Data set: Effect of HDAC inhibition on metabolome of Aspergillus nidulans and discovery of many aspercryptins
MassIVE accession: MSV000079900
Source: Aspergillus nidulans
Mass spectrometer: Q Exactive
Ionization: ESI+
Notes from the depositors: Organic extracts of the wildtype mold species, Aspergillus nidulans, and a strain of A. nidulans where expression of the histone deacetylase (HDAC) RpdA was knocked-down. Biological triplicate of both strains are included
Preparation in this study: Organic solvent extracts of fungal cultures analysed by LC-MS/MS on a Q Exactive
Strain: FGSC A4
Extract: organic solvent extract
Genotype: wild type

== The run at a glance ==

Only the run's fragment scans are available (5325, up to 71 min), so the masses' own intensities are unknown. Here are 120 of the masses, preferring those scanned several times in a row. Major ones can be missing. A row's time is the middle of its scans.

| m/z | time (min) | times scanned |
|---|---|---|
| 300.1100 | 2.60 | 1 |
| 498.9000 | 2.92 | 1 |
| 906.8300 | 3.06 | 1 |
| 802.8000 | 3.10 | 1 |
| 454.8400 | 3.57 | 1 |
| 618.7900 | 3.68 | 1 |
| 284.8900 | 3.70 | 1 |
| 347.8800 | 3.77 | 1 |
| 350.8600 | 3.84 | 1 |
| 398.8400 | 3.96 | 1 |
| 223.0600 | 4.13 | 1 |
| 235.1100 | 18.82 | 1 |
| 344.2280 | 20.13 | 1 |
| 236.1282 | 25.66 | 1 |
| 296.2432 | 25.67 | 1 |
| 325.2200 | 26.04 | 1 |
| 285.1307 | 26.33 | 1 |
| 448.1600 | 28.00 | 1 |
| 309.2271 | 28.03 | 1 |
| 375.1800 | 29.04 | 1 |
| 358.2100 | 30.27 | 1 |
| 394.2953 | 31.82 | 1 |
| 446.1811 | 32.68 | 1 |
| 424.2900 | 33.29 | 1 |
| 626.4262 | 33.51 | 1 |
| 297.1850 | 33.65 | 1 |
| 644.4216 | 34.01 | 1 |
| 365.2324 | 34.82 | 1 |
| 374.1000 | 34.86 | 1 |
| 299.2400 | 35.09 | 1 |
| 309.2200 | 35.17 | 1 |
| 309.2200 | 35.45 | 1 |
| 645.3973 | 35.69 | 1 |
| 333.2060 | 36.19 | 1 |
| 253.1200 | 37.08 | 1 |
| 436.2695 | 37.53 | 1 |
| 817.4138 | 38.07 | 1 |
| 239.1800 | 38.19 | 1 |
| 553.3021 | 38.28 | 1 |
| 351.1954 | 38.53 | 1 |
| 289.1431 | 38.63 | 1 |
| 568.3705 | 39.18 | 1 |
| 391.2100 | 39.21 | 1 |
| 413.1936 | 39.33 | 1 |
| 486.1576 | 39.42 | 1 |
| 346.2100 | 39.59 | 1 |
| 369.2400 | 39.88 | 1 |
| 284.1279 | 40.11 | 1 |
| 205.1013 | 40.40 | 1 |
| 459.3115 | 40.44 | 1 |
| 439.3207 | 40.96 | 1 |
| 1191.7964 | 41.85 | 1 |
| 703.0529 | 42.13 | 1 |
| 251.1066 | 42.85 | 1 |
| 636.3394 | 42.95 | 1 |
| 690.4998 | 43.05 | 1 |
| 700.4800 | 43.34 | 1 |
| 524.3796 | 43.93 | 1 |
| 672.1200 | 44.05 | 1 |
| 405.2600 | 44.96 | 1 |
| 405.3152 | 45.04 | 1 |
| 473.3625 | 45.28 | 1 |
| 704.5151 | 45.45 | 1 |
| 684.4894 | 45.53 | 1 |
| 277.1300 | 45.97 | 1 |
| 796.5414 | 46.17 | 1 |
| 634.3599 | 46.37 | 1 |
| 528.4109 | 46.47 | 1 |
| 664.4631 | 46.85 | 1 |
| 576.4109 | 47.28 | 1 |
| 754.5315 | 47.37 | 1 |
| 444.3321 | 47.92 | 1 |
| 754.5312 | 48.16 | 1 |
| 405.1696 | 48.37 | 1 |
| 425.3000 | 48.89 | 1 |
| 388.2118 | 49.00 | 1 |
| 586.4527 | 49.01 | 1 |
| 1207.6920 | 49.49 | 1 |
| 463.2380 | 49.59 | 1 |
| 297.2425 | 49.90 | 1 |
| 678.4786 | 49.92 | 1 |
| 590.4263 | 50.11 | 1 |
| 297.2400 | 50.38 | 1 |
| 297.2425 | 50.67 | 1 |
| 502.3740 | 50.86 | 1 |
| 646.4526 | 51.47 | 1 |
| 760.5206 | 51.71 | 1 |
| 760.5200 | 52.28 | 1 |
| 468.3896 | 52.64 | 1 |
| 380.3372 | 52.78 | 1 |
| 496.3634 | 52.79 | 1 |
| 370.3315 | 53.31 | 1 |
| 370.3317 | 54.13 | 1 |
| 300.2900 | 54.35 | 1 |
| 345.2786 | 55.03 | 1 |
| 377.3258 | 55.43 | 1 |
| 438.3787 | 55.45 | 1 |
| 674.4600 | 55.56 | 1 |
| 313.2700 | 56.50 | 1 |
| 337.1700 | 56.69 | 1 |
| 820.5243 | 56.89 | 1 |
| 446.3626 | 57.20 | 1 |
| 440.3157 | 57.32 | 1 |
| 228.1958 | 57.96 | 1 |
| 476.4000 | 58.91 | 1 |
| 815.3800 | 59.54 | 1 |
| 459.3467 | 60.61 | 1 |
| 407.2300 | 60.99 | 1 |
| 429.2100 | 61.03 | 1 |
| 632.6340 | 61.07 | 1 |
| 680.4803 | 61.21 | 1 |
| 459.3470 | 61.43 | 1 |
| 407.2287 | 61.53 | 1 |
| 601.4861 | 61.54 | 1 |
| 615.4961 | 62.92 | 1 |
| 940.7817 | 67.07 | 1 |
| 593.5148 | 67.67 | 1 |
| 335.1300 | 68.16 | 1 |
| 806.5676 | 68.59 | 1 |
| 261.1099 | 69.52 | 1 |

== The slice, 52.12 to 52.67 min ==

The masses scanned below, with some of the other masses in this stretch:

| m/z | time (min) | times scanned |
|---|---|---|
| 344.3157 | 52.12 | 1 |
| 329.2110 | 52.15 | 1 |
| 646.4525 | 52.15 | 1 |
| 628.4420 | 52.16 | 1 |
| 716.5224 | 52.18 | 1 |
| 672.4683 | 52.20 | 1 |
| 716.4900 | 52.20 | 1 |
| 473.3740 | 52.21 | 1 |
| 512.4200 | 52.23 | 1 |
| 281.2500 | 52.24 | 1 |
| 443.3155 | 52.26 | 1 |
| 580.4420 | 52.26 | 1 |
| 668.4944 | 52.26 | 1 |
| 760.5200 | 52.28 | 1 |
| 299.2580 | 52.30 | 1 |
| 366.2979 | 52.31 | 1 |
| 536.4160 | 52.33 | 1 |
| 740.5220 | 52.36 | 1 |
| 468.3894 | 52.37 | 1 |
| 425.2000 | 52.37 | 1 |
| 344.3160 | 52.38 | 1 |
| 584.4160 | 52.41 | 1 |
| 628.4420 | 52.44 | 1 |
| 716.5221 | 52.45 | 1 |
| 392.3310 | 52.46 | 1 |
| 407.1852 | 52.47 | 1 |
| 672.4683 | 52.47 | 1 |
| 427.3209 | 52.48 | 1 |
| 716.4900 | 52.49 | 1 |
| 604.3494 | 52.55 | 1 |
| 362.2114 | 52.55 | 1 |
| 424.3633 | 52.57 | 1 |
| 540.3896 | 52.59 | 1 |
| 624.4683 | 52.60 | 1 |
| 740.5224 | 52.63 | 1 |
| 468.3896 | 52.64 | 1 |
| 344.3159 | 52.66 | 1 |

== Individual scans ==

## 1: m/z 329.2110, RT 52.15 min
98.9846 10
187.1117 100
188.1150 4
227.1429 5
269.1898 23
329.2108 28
Composition C21H29O3+; not identified further. (p = 1.00).
Annotated peaks:
329.2108 = precursor
269.1898 = C19H25O+ (C2H4O2 lost)
227.1429 = C16H19O+
187.1117 = C13H15O+

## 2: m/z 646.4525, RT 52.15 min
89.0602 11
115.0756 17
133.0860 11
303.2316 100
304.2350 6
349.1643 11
Likely formula C34H60O10 ([M+NH4]+, ion C34H64NO10+). (p = 0.78).
Annotated peaks:
349.1643 = C19H25O6+
303.2316 = C20H31O2+
115.0756 = C6H11O2+
Ranked candidates for C34H60O10 [M+NH4]+:
CCC=CCC=CCC=CCC=CCCCCC(=O)OCCOCCOCCOCCOCCOCCOCCOCCO (in silico), p=18%
not listed, p=82%

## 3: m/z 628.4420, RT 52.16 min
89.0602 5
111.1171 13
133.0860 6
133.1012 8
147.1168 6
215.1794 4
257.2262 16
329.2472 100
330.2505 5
Likely formula C34H58O9 ([M+NH4]+, ion C34H62NO9+). (p = 0.75).
Annotated peaks:
329.2472 = C22H33O2+
257.2262 = C19H29+
215.1794 = C16H23+
147.1168 = C11H15+
133.1012 = C10H13+
111.1171 = C8H15+

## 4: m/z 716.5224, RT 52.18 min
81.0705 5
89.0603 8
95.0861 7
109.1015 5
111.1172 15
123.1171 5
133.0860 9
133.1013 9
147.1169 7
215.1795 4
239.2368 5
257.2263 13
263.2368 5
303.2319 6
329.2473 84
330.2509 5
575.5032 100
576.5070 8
Lipid: PE 34:2 (C39H74NO8P, [M+H]+).
Annotated peaks:
575.5032 = C37H67O4+
329.2473 = C22H33O2+
303.2319 = C20H31O2+
263.2368 = C18H31O+
257.2263 = C19H29+
239.2368 = C16H31O+
215.1795 = C16H23+
147.1169 = C11H15+
133.1013 = C10H13+
123.1171 = C9H15+
111.1172 = C8H15+
109.1015 = C8H13+
95.0861 = C7H11+
81.0705 = C6H9+

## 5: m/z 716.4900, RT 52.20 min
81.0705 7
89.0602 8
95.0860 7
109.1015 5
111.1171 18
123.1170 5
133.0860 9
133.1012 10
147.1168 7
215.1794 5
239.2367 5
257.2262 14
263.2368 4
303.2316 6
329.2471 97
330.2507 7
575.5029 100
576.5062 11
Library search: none. No formula scored well. Small ions: 147.1168 C11H15+, 133.1012 C10H13+, 133.0860 C6H13O3+, 111.1171 C8H15+, 109.1015 C8H13+, 95.0860 C7H11+, 89.0602 C4H9O2+, 81.0705 C6H9+.

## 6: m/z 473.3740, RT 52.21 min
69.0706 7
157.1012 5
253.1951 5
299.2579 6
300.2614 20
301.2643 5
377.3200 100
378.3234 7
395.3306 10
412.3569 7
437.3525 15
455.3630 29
Composition C29H49N2O3+; not identified further. (p = 0.92).
Annotated peaks:
455.3630 = C29H47N2O2+ (H2O lost)
437.3525 = C29H45N2O+ (2 H2O lost)
395.3306 = C28H43O+ (CH6N2O2 lost)
377.3200 = C28H41+
299.2579 = C18H35O3+
253.1951 = C19H25+
157.1012 = C12H13+
69.0706 = C5H9+

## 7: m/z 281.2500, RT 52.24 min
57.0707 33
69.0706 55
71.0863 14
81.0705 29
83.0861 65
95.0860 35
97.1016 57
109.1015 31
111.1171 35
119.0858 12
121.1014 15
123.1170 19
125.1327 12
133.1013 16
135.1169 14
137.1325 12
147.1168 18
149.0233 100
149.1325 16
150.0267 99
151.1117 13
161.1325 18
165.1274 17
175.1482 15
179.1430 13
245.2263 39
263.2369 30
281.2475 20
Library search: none. No formula scored well. Small ions: 83.0861 C6H11+, 81.0705 C6H9+, 71.0863 C5H11+, 69.0706 C5H9+.

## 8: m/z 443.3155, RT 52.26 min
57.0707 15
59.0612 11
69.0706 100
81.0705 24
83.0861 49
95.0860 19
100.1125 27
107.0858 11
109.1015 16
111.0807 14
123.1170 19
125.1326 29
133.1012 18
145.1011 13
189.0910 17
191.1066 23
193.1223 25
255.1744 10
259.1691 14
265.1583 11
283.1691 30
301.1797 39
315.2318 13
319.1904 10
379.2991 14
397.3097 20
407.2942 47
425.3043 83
Likely formula C28H42O4 ([M+H]+, ion C28H43O4+). (p = 0.73).
Annotated peaks:
407.2942 = C28H39O2+ (2 H2O lost)
397.3097 = C27H41O2+ (CH2O2 lost)
319.1904 = C19H27O4+
315.2318 = C21H31O2+
301.1797 = C19H25O3+
283.1691 = C19H23O2+
259.1691 = C17H23O2+
255.1744 = C18H23O+
193.1223 = C12H17O2+
191.1066 = C12H15O2+
189.0910 = C12H13O2+
145.1011 = C11H13+
133.1012 = C10H13+
125.1326 = C9H17+
123.1170 = C9H15+
111.0807 = C7H11O+
109.1015 = C8H13+
107.0858 = C8H11+
95.0860 = C7H11+
83.0861 = C6H11+
81.0705 = C6H9+
69.0706 = C5H9+
57.0707 = C4H9+

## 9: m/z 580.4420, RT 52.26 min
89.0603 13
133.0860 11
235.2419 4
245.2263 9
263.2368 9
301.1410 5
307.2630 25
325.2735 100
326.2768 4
Likely formula C30H58O9 ([M+NH4]+, ion C30H62NO9+). Some main peaks are unassigned, so the spectrum may be mixed.

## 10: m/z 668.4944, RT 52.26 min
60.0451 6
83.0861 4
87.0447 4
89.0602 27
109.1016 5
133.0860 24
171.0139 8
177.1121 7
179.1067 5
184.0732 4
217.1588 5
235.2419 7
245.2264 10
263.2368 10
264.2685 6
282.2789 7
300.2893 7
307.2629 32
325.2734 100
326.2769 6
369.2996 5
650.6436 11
Likely formula C34H66O11 ([M+NH4]+, ion C34H70NO11+). (p = 0.88).
Annotated peaks:
325.2734 = C20H37O3+
307.2629 = C20H35O2+
282.2789 = C18H36NO+
264.2685 = C18H34N+
263.2368 = C18H31O+
245.2264 = C18H29+
235.2419 = C17H31+
217.1588 = C15H21O+
179.1067 = C11H15O2+
177.1121 = C8H17O4+
133.0860 = C6H13O3+
109.1016 = C8H13+
89.0602 = C4H9O2+
87.0447 = C4H7O2+
83.0861 = C6H11+

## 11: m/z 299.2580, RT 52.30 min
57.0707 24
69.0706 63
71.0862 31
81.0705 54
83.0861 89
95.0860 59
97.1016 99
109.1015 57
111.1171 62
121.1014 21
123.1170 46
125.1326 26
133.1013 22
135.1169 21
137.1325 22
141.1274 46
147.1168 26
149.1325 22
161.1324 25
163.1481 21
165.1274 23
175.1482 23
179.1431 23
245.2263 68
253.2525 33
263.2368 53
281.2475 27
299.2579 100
Composition C18H35O3+; not identified further. (p = 1.00).
Annotated peaks:
299.2579 = precursor
281.2475 = C18H33O2+ (H2O lost)
263.2368 = C18H31O+ (2 H2O lost)
253.2525 = C17H33O+ (CH2O2 lost)
245.2263 = C18H29+ (3 H2O lost)
163.1481 = C12H19+
161.1324 = C12H17+
149.1325 = C11H17+
147.1168 = C11H15+
141.1274 = C9H17O+
137.1325 = C10H17+
135.1169 = C10H15+
133.1013 = C10H13+
125.1326 = C9H17+
123.1170 = C9H15+
121.1014 = C9H13+
111.1171 = C8H15+
109.1015 = C8H13+
97.1016 = C7H13+
95.0860 = C7H11+
83.0861 = C6H11+
81.0705 = C6H9+
71.0862 = C5H11+
69.0706 = C5H9+
57.0707 = C4H9+

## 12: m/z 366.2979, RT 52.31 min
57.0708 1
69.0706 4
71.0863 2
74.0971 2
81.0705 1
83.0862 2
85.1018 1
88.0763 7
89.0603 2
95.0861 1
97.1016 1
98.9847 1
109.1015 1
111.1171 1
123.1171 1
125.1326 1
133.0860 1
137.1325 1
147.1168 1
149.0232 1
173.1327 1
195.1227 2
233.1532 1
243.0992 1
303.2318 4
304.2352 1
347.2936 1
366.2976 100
Tentatively N,N-bis(2-hydroxyethyl)hexadecanamide, CCCCCCCCCCCCCCCC(=O)N(CCO)CCO or a related isomer (C20H41NO3, [M+Na]+). This ion alone may not settle the call. (p = 0.62).
Annotated peaks:
366.2976 = precursor
173.1327 = C13H17+
147.1168 = C11H15+
137.1325 = C10H17+
125.1326 = C9H17+
123.1171 = C9H15+
111.1171 = C8H15+
109.1015 = C8H13+
97.1016 = C7H13+
95.0861 = C7H11+
88.0763 = C4H10NO+
85.1018 = C6H13+
83.0862 = C6H11+
81.0705 = C6H9+
74.0971 = C4H12N+
71.0863 = C5H11+
69.0706 = C5H9+
57.0708 = C4H9+

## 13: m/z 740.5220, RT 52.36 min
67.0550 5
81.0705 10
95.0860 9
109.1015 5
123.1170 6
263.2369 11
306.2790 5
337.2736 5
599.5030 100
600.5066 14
PE 36:4, C41H74NO8P, [M+H]+; phosphatidylethanolamine by its class-specific fragments. Only the total of carbons and double bonds is known.
Annotated peaks:
599.5030 = C39H67O4+
337.2736 = C21H37O3+
306.2790 = C20H36NO+
263.2369 = C18H31O+
123.1170 = C9H15+
109.1015 = C8H13+
95.0860 = C7H11+
81.0705 = C6H9+
67.0550 = C5H7+

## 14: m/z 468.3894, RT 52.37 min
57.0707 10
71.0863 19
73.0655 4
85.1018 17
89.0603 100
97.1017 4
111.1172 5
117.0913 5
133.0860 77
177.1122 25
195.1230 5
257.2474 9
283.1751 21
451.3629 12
Likely formula C24H50O7 ([M+NH4]+, ion C24H54NO7+). (p = 0.81). Likely class: Organooxygen compounds.
Annotated peaks:
451.3629 = C24H51O7+ (NH3 lost)
283.1751 = C12H27O7+
257.2474 = C16H33O2+
195.1230 = C8H19O5+
117.0913 = C6H13O2+
111.1172 = C8H15+
97.1017 = C7H13+
85.1018 = C6H13+
73.0655 = C4H9O+
71.0863 = C5H11+
57.0707 = C4H9+
Ranked candidates for C24H50O7 [M+NH4]+:
Hexaethylene glycol monododecyl ether, CCCCCCCCCCCCOCCOCCOCCOCCOCCOCCO, p=38%
CCCCCCCCCCC(C)OCCOCCOCCOCCOCCOCCO (in silico), p=5%
not listed, p=57%

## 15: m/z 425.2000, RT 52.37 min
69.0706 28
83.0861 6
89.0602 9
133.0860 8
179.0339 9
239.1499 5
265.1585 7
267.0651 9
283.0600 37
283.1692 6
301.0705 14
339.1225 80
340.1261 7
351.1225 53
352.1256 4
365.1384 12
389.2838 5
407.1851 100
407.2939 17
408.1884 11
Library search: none. No formula scored well. Small ions: 133.0860 C6H13O3+, 89.0602 C4H9O2+, 83.0861 C6H11+, 69.0706 C5H9+.

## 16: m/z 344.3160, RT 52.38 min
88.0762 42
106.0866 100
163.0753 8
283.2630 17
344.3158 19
Elutes with scan 12, and together they fit one molecule, C20H41NO3, as [M+Na]+ there and [M+H]+ here. [M+H]+ of C20H41NO3; probably N,N-bis(2-hydroxyethyl)hexadecanamide, CCCCCCCCCCCCCCCC(=O)N(CCO)CCO or a near isomer. (p = 0.78). Likely class: Fatty Acyls.
Annotated peaks:
344.3158 = precursor
283.2630 = C18H35O2+ (C2H7NO lost)
106.0866 = C4H12NO2+
88.0762 = C4H10NO+

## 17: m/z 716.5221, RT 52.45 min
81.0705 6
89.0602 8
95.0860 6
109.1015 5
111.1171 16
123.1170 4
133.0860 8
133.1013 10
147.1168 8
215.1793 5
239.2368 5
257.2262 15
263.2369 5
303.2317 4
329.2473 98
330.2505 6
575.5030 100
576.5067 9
Lipid: PE 34:2 (C39H74NO8P, [M+H]+).
Annotated peaks:
575.5030 = C37H67O4+
329.2473 = C22H33O2+
303.2317 = C20H31O2+
263.2369 = C18H31O+
257.2262 = C19H29+
239.2368 = C16H31O+
215.1793 = C16H23+
147.1168 = C11H15+
133.1013 = C10H13+
123.1170 = C9H15+
111.1171 = C8H15+
109.1015 = C8H13+
95.0860 = C7H11+
81.0705 = C6H9+

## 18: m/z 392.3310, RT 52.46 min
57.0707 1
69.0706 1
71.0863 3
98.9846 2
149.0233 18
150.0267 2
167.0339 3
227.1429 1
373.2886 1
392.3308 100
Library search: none. No formula scored well. Small ions: 71.0863 C5H11+, 69.0706 C5H9+.

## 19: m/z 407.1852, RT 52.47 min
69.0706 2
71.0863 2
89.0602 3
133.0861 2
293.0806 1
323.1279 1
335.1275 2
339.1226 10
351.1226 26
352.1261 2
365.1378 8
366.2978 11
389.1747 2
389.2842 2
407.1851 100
Likely formula C25H26O5 ([M+H]+, ion C25H27O5+). (p = 0.96).
Annotated peaks:
407.1851 = precursor
389.1747 = C25H25O4+ (H2O lost)
351.1226 = C21H19O5+ (C4H8 lost)
339.1226 = C20H19O5+ (C5H8 lost)
335.1275 = C21H19O4+ (C4H8O lost)
323.1279 = C20H19O4+ (C5H8O lost)
293.0806 = C18H13O4+
71.0863 = C5H11+
69.0706 = C5H9+

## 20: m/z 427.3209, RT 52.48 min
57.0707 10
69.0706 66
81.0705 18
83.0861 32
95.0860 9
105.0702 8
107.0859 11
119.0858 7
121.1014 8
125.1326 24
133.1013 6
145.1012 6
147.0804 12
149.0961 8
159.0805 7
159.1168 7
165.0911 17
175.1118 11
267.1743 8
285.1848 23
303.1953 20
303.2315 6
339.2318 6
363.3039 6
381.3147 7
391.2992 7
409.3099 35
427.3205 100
Likely formula C28H42O3 ([M+H]+, ion C28H43O3+). (p = 0.78). Likely class: Steroids and steroid derivatives.
Annotated peaks:
427.3205 = precursor
409.3099 = C28H41O2+ (H2O lost)
391.2992 = C28H39O+ (2 H2O lost)
339.2318 = C23H31O2+ (C5H12O lost)
303.1953 = C19H27O3+
285.1848 = C19H25O2+
267.1743 = C19H23O+
175.1118 = C12H15O+
165.0911 = C10H13O2+
159.1168 = C12H15+
159.0805 = C11H11O+
149.0961 = C10H13O+
147.0804 = C10H11O+
145.1012 = C11H13+
133.1013 = C10H13+
125.1326 = C9H17+
121.1014 = C9H13+
119.0858 = C9H11+
107.0859 = C8H11+
105.0702 = C8H9+
95.0860 = C7H11+
83.0861 = C6H11+
81.0705 = C6H9+
69.0706 = C5H9+
57.0707 = C4H9+
Ranked candidates for C28H42O3 [M+H]+:
5,8-Epidioxyergosta-6,9(11),22-trien-3-ol, CC(C)C(C)C=CC(C)C1CCC2C34C=CC5(CC(O)CCC5(C)C3=CCC12C)OO4, p=7%
CC(C)C(C)C=CC(C)C1CCC2C3C(=O)C4OC45CC(O)CCC5(C)C3=CCC12C, p=6%
not listed, p=87%

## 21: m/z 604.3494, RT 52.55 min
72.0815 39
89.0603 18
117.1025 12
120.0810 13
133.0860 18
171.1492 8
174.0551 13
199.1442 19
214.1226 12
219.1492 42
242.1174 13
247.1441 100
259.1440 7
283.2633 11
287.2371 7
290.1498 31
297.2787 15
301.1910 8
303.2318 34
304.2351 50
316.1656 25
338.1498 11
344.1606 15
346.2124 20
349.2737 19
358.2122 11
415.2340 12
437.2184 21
Tentatively Nidulanin A, C=CC(C)(C)Nc1ccccc1C(=O)CC1NC(=O)C(C(C)C)NC(=O)C(C(C)C)NC(=O)C(Cc2ccccc2)NC1=O or a related isomer (C34H45N5O5, [M+H]+). (p = 0.51). Likely class: Carboxylic acids and derivatives.
Annotated peaks:
437.2184 = C24H29N4O4+
415.2340 = C22H31N4O4+
358.2122 = C20H28N3O3+
346.2124 = C19H28N3O3+
344.1606 = C18H22N3O4+
338.1498 = C19H20N3O3+
316.1656 = C17H22N3O3+
304.2351 = C13H30N5O3+
303.2318 = C20H31O2+
301.1910 = C18H25N2O2+
297.2787 = C19H37O2+
290.1498 = C15H20N3O3+
287.2371 = C20H31O+
283.2633 = C18H35O2+
259.1440 = C15H19N2O2+
247.1441 = C14H19N2O2+
242.1174 = C15H16NO2+
219.1492 = C13H19N2O+
214.1226 = C14H16NO+
199.1442 = C10H19N2O2+
174.0551 = C10H8NO2+
171.1492 = C9H19N2O+
120.0810 = C8H10N+
117.1025 = C5H13N2O+
72.0815 = C4H10N+
Ranked candidates for C34H45N5O5 [M+H]+:
Nidulanin A, C=CC(C)(C)Nc1ccccc1C(=O)CC1NC(=O)C(C(C)C)NC(=O)C(C(C)C)NC(=O)C(Cc2ccccc2)NC1=O, p=39%
C=CC(C)(C)Nc1ccccc1C(=O)CC1NC(=O)C(Cc2ccccc2)NC(=O)C(C(C)C)NC(=O)C(C(C)C)NC1=O, p=16%
not listed, p=45%

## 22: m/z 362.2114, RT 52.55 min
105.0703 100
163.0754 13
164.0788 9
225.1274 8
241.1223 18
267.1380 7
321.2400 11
Ion formula probably C24H28NO2+. (p = 0.83).
Annotated peaks:
267.1380 = C18H19O2+ (C6H9N lost)
241.1223 = C16H17O2+
225.1274 = C16H17O+
163.0754 = C10H11O2+
105.0703 = C8H9+

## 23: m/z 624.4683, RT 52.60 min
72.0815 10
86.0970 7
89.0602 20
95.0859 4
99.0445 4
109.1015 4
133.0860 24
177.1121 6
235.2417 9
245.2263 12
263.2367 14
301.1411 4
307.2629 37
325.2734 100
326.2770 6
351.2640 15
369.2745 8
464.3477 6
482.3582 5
Likely formula C32H62O10 ([M+NH4]+, ion C32H66NO10+). (p = 0.89).
Annotated peaks:
325.2734 = C20H37O3+
307.2629 = C20H35O2+
263.2367 = C18H31O+
245.2263 = C18H29+
235.2417 = C17H31+
177.1121 = C8H17O4+
133.0860 = C6H13O3+
109.1015 = C8H13+
99.0445 = C5H7O2+
95.0859 = C7H11+
89.0602 = C4H9O2+

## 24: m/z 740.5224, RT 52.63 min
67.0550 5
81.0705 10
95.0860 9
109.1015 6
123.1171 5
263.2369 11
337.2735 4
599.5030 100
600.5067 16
Level 3: PE 36:4 | C41H74NO8P | [M+H]+.
Annotated peaks:
599.5030 = C39H67O4+
337.2735 = C21H37O3+
263.2369 = C18H31O+
123.1171 = C9H15+
109.1015 = C8H13+
95.0860 = C7H11+
81.0705 = C6H9+
67.0550 = C5H7+

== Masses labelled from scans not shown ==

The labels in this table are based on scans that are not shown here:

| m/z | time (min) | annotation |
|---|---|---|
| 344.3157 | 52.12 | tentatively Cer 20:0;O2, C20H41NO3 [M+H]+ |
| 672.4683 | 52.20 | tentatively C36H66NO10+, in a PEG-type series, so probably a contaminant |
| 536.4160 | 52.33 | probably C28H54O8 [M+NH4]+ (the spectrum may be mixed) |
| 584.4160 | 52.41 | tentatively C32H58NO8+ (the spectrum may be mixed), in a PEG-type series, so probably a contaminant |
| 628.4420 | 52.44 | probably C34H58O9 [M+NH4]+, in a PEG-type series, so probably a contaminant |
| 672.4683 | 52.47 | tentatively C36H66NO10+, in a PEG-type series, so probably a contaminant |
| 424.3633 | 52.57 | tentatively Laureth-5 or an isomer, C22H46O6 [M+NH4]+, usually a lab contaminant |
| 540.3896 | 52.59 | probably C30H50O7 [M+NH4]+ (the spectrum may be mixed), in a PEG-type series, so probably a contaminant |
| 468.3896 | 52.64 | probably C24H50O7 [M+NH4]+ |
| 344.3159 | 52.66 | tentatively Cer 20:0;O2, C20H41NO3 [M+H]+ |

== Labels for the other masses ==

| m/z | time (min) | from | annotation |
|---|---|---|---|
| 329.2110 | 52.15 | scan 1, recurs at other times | C21H29O3+ (perhaps background, or a peak's tail) |
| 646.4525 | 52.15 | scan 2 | probably C34H60O10 [M+NH4]+ |
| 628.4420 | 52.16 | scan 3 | probably C34H58O9 [M+NH4]+, in a PEG-type series, so probably a contaminant |
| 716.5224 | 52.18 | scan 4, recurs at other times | PE 34:2, C39H74NO8P [M+H]+ (perhaps background, or a peak's tail) |
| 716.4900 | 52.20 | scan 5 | unknown |
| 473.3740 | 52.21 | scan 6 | C29H49N2O3+ |
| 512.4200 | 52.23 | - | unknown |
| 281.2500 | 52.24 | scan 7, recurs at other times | unknown (perhaps background, or a peak's tail) |
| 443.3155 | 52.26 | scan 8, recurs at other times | probably C28H42O4 [M+H]+ (perhaps background, or a peak's tail) |
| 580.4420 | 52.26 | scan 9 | probably C30H58O9 [M+NH4]+ (the spectrum may be mixed) |
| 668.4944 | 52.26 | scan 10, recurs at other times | probably C34H66O11 [M+NH4]+ (perhaps background, or a peak's tail) |
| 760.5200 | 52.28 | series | likely an ethoxylated polymer, in a series 44.026 Da apart in neutral mass |
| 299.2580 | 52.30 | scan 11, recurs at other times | C18H35O3+ (perhaps background, or a peak's tail) |
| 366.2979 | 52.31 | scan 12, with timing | probably [M+Na]+ of the molecule that gives 344.3160 (likely N,N-bis(2-hydroxyethyl)hexadecanamide or an isomer), usually a lab contaminant |
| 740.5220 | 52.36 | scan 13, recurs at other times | PE 36:4, C41H74NO8P [M+H]+ (perhaps background, or a peak's tail) |
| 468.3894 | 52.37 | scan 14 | probably C24H50O7 [M+NH4]+ |
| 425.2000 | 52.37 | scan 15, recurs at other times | unknown (perhaps background, or a peak's tail) |
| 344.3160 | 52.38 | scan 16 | likely N,N-bis(2-hydroxyethyl)hexadecanamide or an isomer, C20H41NO3 [M+H]+, usually a lab contaminant |
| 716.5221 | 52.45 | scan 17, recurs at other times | PE 34:2, C39H74NO8P [M+H]+ (perhaps background, or a peak's tail) |
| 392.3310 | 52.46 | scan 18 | unknown |
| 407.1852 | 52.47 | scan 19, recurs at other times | probably C25H26O5 [M+H]+ (perhaps background, or a peak's tail) |
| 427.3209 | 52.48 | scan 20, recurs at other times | probably C28H42O3 [M+H]+ (perhaps background, or a peak's tail) |
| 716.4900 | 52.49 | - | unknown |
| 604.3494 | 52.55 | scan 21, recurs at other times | tentatively Nidulanin A or an isomer, C34H45N5O5 [M+H]+ (perhaps background, or a peak's tail) |
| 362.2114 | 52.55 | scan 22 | tentatively C24H28NO2+ |
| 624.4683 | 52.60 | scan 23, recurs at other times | probably C32H62O10 [M+NH4]+ (perhaps background, or a peak's tail) |
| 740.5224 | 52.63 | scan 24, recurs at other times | PE 36:4, C41H74NO8P [M+H]+ (perhaps background, or a peak's tail) |

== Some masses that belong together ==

- At 52.38 min, 2 masses probably come from one molecule, likely N,N-bis(2-hydroxyethyl)hexadecanamide or an isomer (C20H41NO3), usually a lab contaminant: 344.3160 [M+H]+ and 366.2979 [M+Na]+.